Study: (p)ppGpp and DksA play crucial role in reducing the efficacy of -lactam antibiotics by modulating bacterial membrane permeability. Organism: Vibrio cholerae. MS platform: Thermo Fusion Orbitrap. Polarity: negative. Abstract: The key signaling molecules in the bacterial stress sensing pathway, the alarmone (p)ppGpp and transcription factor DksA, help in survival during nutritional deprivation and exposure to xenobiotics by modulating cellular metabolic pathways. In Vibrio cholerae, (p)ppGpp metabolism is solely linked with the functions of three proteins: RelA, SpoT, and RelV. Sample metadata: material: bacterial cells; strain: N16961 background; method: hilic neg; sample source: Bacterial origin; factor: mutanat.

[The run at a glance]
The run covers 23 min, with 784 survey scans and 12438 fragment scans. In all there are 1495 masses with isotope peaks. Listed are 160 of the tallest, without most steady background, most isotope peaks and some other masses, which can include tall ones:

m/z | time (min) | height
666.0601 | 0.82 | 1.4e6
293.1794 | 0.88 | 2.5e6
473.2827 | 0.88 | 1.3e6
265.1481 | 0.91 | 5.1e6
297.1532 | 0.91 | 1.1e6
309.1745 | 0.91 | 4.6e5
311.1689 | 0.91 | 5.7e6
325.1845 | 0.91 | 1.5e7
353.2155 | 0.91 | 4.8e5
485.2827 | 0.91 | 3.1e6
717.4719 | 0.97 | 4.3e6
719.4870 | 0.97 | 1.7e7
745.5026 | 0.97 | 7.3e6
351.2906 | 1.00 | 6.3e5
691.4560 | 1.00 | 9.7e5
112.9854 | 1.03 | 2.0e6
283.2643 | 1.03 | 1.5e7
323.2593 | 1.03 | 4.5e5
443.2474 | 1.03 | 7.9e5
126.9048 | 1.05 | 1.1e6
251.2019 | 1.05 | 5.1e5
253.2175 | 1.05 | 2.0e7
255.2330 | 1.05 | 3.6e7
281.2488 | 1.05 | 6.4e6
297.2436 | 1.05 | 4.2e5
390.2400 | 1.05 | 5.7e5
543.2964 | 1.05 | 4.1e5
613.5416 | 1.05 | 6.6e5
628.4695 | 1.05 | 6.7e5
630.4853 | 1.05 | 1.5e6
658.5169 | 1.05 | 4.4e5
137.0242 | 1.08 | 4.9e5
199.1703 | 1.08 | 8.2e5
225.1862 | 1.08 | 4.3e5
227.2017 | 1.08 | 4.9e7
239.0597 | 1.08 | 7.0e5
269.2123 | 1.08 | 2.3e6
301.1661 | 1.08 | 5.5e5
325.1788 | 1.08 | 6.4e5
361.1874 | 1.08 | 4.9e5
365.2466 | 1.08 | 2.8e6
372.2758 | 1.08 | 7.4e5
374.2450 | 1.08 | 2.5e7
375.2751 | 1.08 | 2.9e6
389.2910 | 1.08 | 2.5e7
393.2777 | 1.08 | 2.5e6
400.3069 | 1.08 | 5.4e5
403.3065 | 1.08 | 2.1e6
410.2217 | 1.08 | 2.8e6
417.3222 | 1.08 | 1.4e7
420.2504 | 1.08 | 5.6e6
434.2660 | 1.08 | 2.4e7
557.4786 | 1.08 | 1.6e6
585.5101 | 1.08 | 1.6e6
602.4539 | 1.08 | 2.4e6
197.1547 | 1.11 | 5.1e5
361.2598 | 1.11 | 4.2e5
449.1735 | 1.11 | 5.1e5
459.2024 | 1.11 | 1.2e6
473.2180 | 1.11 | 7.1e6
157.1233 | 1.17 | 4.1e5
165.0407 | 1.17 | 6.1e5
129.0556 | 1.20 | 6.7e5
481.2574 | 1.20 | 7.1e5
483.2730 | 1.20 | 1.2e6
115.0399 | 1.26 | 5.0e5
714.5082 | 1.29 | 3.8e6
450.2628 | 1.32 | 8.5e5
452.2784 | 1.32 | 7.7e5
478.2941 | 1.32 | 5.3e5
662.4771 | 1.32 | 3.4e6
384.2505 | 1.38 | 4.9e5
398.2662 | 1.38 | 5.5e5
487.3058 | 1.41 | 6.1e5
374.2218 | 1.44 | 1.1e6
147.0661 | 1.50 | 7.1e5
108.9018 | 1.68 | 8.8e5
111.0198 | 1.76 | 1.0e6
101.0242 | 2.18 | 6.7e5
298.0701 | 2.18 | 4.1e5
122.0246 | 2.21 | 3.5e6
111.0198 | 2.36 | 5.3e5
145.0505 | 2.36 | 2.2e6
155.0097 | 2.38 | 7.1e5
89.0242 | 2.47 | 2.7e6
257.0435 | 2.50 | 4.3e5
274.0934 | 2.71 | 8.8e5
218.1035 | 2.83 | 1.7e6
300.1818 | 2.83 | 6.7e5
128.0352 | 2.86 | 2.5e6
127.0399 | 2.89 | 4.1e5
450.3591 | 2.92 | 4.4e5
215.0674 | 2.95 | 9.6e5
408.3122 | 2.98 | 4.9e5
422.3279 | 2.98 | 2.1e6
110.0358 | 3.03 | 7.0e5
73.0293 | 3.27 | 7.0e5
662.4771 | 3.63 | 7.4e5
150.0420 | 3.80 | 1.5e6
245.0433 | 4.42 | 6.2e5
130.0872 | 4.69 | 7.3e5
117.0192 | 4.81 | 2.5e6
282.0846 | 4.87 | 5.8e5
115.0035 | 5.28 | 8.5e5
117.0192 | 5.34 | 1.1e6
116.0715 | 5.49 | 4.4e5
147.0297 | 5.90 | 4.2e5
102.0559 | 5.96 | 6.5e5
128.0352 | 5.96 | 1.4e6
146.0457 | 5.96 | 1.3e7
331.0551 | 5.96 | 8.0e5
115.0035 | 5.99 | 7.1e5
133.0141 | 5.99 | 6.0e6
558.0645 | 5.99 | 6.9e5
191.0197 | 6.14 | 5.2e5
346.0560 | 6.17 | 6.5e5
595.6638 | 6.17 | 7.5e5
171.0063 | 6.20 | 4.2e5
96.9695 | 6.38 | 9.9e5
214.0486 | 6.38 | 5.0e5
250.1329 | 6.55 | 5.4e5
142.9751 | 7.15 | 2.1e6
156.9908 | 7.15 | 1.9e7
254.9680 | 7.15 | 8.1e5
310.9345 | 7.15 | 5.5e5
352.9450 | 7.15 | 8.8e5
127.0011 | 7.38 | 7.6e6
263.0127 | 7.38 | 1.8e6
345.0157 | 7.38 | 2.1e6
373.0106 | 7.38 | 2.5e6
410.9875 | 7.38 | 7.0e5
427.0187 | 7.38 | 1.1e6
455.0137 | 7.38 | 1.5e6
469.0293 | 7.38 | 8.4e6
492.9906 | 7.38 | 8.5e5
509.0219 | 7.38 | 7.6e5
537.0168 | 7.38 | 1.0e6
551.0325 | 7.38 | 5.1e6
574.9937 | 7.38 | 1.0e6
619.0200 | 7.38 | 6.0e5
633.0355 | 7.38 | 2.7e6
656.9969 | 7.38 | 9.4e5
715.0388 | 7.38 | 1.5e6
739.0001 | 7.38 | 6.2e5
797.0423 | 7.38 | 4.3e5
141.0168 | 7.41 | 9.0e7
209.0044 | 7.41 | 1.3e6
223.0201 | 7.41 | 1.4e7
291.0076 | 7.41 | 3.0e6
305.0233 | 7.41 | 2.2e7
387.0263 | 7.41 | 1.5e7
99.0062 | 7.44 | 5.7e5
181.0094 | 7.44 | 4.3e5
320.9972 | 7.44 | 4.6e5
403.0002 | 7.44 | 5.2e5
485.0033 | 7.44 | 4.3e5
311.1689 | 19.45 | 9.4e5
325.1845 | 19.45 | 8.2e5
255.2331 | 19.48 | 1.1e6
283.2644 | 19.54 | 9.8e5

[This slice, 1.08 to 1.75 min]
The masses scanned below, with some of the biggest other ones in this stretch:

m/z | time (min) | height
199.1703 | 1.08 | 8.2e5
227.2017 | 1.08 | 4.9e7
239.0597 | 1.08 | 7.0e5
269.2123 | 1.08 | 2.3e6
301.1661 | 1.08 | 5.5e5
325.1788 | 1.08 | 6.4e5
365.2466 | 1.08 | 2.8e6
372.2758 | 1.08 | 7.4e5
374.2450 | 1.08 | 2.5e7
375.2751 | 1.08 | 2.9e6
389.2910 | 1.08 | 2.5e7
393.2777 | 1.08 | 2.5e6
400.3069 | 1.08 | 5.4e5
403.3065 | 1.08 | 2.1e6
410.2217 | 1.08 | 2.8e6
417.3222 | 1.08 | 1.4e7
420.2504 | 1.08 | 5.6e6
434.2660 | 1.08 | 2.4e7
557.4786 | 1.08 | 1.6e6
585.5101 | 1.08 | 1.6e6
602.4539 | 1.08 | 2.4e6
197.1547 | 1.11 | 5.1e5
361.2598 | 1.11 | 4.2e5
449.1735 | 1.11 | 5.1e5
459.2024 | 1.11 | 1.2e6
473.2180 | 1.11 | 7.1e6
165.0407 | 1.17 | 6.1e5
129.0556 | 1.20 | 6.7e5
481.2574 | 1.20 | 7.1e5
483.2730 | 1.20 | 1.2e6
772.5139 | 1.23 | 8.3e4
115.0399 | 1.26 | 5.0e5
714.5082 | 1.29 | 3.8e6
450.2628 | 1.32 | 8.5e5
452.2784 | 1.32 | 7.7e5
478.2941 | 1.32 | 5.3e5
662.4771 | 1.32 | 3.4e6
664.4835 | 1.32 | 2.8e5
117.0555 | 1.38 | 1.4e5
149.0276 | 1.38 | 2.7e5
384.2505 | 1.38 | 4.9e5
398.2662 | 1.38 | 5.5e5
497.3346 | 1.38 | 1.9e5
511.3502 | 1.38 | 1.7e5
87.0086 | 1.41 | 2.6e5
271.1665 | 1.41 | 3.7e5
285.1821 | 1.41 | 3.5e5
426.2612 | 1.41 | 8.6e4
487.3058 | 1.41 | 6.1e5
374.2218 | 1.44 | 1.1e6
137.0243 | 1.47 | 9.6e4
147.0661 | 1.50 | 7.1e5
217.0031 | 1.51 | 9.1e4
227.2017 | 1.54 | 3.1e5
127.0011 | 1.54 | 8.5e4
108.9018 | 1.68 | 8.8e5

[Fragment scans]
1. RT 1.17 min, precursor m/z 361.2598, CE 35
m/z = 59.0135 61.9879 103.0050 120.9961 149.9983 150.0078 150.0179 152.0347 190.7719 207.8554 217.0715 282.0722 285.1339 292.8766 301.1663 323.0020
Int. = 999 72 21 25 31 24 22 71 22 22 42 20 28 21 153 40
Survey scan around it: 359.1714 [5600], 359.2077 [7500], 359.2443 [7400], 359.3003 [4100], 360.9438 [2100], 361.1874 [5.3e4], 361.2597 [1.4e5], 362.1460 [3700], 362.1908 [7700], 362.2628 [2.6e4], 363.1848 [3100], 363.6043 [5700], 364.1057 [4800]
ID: Tentative composition C19H37O6-. A better scan would help confirm this.
Fragment ions: 59.0135 C2H3O2-

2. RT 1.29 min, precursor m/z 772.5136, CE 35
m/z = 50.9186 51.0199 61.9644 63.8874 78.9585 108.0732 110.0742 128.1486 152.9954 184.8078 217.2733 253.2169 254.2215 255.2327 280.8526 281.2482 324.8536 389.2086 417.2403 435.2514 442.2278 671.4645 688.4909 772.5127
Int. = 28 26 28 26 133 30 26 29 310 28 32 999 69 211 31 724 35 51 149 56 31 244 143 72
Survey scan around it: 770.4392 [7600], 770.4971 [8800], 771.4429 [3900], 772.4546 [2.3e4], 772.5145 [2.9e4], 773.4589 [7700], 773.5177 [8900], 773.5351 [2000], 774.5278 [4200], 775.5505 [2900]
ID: Likely formula C41H76NO10P ([M-H]-, ion C41H75NO10P-).
Fragment ions: 78.9585 O3P-; 152.9954 C3H6O5P-; 253.2169 C16H29O2-; 255.2327 C16H31O2-; 281.2482 C18H33O2-; 389.2086 C19H34O6P-; 417.2403 C21H38O6P-; 435.2514 C21H40O7P-; 671.4645 C37H68O8P-; 688.4909 C37H71NO8P- (loss of C4H4O2); 772.5127 C41H75NO10P- precursor

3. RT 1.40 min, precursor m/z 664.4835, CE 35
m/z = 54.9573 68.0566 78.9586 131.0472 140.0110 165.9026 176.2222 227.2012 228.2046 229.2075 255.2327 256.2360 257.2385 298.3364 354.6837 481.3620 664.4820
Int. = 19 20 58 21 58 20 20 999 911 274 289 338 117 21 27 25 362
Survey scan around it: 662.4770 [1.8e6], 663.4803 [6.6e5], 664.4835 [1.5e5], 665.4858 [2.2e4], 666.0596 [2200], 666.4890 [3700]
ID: Composition C35H69NO8P-; not identified further. What was isolated is the M+2 isotope of that ion.

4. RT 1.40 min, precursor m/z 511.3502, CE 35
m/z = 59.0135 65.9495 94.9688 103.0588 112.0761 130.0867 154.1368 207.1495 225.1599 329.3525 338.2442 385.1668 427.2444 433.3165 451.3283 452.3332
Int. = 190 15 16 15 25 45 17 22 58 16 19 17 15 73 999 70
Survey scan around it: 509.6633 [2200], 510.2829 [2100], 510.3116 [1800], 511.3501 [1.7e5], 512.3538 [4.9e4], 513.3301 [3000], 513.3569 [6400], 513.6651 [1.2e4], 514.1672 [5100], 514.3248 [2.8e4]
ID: [M+CH3COO]- of C24H44N4O4; best candidate, uncertain: O=C1CCCCC(=O)NCCCCCCNC(=O)CCCCC(=O)NCCCCCCN1.
Candidates for C24H44N4O4 [M+CH3COO]-, with the chance of each: O=C1CCCCC(=O)NCCCCCCNC(=O)CCCCC(=O)NCCCCCCN1 0.65; none of these 0.35
Fragment ions: 59.0135 C2H3O2-; 130.0867 C6H12NO2-; 225.1599 C12H21N2O2-; 433.3165 C24H41N4O3- (loss of C2H6O3); 451.3283 C24H43N4O4- (loss of C2H4O2)

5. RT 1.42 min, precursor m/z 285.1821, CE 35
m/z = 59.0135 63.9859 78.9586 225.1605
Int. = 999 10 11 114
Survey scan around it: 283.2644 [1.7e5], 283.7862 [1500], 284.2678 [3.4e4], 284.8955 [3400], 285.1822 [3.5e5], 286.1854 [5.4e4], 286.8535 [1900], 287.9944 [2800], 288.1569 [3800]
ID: Tentative composition C14H25N2O4-.
Fragment ions: 59.0135 C2H3O2-; 225.1605 C12H21N2O2- (loss of C2H4O2)

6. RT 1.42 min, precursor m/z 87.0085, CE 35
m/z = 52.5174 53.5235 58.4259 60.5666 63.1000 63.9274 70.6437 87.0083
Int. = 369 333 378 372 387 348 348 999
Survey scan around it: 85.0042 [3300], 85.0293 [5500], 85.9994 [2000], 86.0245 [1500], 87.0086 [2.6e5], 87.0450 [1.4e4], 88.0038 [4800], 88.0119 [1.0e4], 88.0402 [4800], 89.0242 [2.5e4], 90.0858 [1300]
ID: Tentative composition C3H3O3-. May be an in-source fragment. Much of the strong signal is not assigned to this ion.

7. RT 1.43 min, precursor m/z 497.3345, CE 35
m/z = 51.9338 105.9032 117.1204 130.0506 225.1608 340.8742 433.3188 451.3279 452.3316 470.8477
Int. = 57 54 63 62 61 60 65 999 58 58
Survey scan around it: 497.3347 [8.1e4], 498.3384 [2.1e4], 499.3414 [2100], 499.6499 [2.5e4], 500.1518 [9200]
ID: Elutes with scan 4, and the two masses fit one molecule, C24H44N4O4, as [M+CH3COO]- there and [M+HCOO]- here. So this ion is probably C25H45N4O6-.
Fragment ions: 130.0506 C5H8NO3-; 225.1608 C12H21N2O2-; 451.3279 C24H43N4O4- (loss of CH2O2)

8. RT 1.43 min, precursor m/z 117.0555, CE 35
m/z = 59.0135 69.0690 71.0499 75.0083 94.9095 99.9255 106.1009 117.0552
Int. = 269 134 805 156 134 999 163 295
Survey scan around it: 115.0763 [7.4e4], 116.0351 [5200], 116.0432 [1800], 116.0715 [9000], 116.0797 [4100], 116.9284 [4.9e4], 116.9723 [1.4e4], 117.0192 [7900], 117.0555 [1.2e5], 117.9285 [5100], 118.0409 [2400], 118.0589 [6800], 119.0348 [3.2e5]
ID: Composition C5H9O3-; not identified further.

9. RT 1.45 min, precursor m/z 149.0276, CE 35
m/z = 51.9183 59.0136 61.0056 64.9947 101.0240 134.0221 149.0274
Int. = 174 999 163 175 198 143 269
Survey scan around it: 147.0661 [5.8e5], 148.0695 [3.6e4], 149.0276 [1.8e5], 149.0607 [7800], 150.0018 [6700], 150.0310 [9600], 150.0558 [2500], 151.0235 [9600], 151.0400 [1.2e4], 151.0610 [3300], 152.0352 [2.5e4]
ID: Likely formula C5H10O3S ([M-H]-, ion C5H9O3S-). A better scan would help confirm this.
Fragment ions: 59.0136 C2H3O2- (loss of C3H6OS); 101.0240 C4H5O3- (loss of CH4S); 149.0274 C5H9O3S- precursor

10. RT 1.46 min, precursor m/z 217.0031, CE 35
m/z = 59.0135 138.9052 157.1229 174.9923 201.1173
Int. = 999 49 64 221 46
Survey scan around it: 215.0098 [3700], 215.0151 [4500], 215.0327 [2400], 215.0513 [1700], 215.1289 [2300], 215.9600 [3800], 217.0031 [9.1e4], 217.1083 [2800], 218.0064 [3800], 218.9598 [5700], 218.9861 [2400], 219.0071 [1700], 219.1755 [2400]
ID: Losses from the precursor: C2H2O to 174.9923. Tentative formulas, best first: C4H11O6P2-, score 0.27.

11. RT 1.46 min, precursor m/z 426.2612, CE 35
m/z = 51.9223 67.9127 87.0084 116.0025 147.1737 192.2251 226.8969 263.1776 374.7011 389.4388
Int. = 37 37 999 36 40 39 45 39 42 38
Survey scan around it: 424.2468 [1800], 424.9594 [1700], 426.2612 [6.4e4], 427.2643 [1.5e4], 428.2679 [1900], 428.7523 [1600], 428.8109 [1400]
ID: Tentative formulas, best first: C21H36N3O6-, score 0.24.

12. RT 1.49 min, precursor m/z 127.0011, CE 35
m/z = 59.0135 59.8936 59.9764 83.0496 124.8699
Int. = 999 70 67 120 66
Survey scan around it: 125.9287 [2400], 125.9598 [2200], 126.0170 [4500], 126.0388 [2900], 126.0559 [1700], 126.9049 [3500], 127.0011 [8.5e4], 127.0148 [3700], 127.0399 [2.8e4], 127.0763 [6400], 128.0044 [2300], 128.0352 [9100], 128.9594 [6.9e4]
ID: Not annotated.

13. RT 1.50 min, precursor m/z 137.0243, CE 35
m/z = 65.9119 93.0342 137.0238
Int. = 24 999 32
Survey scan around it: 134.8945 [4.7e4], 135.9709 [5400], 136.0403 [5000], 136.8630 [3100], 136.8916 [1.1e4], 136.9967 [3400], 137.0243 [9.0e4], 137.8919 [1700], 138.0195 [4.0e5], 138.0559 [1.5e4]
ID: Likely formula C7H6O3 ([M-H]-, ion C7H5O3-). Class: Benzene and substituted derivatives. A better scan would help confirm this.
Fragment ions: 93.0342 C6H5O- (loss of CO2); 137.0238 C7H5O3- precursor

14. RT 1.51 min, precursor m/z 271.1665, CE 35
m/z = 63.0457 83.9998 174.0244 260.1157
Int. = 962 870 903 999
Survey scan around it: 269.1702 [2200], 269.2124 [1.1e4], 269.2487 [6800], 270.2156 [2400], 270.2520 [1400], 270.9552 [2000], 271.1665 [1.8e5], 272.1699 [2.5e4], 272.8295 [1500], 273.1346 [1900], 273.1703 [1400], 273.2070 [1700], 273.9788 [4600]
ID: Tentative composition C13H23N2O4-. Another ion of the same compound would help confirm this. Much of the strong signal is not assigned to this ion.

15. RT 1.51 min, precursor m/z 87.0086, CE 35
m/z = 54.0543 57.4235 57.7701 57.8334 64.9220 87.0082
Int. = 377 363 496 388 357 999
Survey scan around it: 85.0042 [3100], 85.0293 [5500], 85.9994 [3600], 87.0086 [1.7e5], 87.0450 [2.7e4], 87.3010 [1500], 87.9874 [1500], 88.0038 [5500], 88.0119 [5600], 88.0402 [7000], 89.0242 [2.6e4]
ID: Tentative composition C3H3O3-. May be an in-source fragment. Much of the strong signal is not assigned to this ion.

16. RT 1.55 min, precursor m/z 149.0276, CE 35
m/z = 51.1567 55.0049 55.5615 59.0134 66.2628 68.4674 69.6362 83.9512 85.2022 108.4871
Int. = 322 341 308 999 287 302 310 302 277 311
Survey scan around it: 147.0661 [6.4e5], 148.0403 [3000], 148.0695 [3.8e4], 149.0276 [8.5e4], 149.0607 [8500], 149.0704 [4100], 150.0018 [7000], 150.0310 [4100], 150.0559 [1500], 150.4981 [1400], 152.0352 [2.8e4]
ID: Likely formula C5H10O3S ([M-H]-, ion C5H9O3S-). Much of the strong signal is not assigned to this ion.

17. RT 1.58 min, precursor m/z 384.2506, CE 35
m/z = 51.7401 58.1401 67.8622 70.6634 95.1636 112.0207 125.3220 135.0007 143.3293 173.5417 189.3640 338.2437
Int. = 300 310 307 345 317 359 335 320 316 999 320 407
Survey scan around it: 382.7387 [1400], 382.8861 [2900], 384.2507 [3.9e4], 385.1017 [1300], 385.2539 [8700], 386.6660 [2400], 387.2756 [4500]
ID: Tentative composition C19H34N3O5-. Much of the strong signal is not assigned to this ion.

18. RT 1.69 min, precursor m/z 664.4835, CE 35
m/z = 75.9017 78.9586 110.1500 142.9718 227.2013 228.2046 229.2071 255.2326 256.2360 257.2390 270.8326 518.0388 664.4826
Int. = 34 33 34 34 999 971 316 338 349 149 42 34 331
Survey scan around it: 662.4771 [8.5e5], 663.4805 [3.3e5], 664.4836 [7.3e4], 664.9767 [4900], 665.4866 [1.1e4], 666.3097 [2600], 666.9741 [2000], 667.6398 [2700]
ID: Composition C35H69NO8P-; not identified further. What was isolated is the M+2 isotope of that ion.

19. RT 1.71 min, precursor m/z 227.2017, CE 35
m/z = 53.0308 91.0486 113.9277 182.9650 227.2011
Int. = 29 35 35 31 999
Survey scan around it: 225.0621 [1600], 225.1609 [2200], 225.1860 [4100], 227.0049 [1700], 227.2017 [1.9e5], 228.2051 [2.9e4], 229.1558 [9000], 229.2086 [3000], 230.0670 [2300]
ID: Tentative composition C14H27O2-. May be an in-source fragment.

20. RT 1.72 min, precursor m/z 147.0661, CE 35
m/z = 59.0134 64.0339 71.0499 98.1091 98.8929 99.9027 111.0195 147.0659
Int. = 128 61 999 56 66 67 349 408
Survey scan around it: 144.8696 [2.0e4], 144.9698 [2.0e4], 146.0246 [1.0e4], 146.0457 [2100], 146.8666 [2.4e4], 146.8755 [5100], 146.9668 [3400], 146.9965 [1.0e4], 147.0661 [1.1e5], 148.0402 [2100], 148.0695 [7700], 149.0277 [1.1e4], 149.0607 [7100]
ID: Composition C6H11O4-; not identified further. A better scan would help confirm this.
Fragment ions: 59.0134 C2H3O2- (loss of C4H8O2); 71.0499 C4H7O- (loss of C2H4O3); 147.0659 C6H11O4- precursor

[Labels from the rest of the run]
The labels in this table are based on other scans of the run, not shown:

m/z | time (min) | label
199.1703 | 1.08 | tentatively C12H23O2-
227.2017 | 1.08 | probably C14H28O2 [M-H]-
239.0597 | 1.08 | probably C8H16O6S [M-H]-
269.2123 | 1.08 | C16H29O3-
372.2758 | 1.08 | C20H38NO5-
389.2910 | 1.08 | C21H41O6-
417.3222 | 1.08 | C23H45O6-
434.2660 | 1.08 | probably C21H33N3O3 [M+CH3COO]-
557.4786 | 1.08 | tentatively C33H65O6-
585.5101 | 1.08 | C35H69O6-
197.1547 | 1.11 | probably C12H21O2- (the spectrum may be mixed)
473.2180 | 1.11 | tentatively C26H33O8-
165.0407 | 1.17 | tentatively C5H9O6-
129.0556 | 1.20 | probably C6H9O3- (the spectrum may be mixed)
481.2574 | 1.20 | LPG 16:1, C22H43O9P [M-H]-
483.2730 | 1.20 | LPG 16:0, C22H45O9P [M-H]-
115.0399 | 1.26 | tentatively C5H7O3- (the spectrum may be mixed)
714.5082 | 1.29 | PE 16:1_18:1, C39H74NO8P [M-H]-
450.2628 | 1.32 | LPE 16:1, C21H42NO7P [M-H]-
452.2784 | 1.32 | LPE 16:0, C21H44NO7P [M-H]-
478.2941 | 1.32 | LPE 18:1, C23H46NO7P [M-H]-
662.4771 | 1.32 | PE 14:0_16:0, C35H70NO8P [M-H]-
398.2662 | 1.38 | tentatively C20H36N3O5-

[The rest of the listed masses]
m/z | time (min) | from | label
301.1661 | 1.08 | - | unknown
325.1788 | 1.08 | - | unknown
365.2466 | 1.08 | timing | probably [M+Cl]- of the molecule that gives 389.2910 (C19H38O4)
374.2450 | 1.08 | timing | probably [M-H]- of the molecule that gives 434.2660 (C21H33N3O3)
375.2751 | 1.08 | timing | probably [M+HCOO]- of the molecule that gives 389.2910 (C19H38O4)
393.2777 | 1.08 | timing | probably [M+Cl]- of the molecule that gives 417.3222 (C21H42O4)
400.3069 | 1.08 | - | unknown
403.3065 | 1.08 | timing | probably [M+HCOO]- of the molecule that gives 417.3222 (C21H42O4)
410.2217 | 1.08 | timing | probably [M+Cl]- of the molecule that gives 434.2660 (C21H33N3O3)
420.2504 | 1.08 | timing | probably [M+HCOO]- of the molecule that gives 434.2660 (C21H33N3O3)
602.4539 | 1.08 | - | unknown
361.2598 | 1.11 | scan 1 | tentatively C19H37O6-
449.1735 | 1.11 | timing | probably [M+Cl]- of the molecule that gives 473.2180 (tentatively C24H30O6)
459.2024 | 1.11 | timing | probably [M+HCOO]- of the molecule that gives 473.2180 (tentatively C24H30O6)
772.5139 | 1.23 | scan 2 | probably C41H76NO10P [M-H]-
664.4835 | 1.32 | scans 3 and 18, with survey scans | probably an isotope peak of 662.4771
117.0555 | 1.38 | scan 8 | probably C5H9O3-
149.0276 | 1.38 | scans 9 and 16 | probably C5H10O3S [M-H]-
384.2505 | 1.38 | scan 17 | tentatively C19H34N3O5- (the spectrum may be mixed)
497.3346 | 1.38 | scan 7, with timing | probably [M+HCOO]- of the molecule that gives 511.3502 (tentatively O=C1CCCCC(=O)NCCCCCCNC(=O)CCCCC(=O)NCCCCCCN1), usually a lab contaminant
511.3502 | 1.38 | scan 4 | tentatively O=C1CCCCC(=O)NCCCCCCNC(=O)CCCCC(=O)NCCCCCCN1, C24H44N4O4 [M+CH3COO]-, usually a lab contaminant
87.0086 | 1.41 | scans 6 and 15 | tentatively C3H3O3- (the spectrum may be mixed)
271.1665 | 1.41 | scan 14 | tentatively C13H23N2O4- (the spectrum may be mixed)
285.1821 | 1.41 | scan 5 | tentatively C14H25N2O4-
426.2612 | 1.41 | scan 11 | unknown
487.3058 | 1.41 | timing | probably [M+Cl]- of the molecule that gives 511.3502 (tentatively O=C1CCCCC(=O)NCCCCCCNC(=O)CCCCC(=O)NCCCCCCN1), usually a lab contaminant
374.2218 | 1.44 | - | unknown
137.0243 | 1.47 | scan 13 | probably C7H6O3 [M-H]-
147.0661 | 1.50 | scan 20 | probably C6H11O4-
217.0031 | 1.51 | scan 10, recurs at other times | unknown (perhaps background, or a peak's tail)
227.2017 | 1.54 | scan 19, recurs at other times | tentatively C14H27O2- (perhaps background, or a peak's tail)
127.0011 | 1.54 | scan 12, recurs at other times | unknown (perhaps background, or a peak's tail)
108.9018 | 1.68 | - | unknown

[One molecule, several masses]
- At 1.08 min, 4 masses probably come from one molecule, C21H33N3O3: 434.2660 [M+CH3COO]-, 374.2450 [M-H]-, 420.2504 [M+HCOO]- and 410.2217 [M+Cl]-.
- At 1.08 min, 3 masses probably come from one molecule, C19H38O4: 389.2910 [M+CH3COO]-, 375.2751 [M+HCOO]- and 365.2466 [M+Cl]-.
- At 1.08 min, 3 masses probably come from one molecule, C21H42O4: 417.3222 [M+CH3COO]-, 403.3065 [M+HCOO]- and 393.2777 [M+Cl]-.
- At 1.11 min, 3 masses probably come from one molecule, C24H30O6: 473.2180 [M+CH3COO]-, 459.2024 [M+HCOO]- and 449.1735 [M+Cl]-.
- At 1.38 min, 3 masses probably come from one molecule, tentatively O=C1CCCCC(=O)NCCCCCCNC(=O)CCCCC(=O)NCCCCCCN1 (C24H44N4O4), usually a lab contaminant: 511.3502 [M+CH3COO]-, 497.3346 [M+HCOO]- and 487.3058 [M+Cl]-.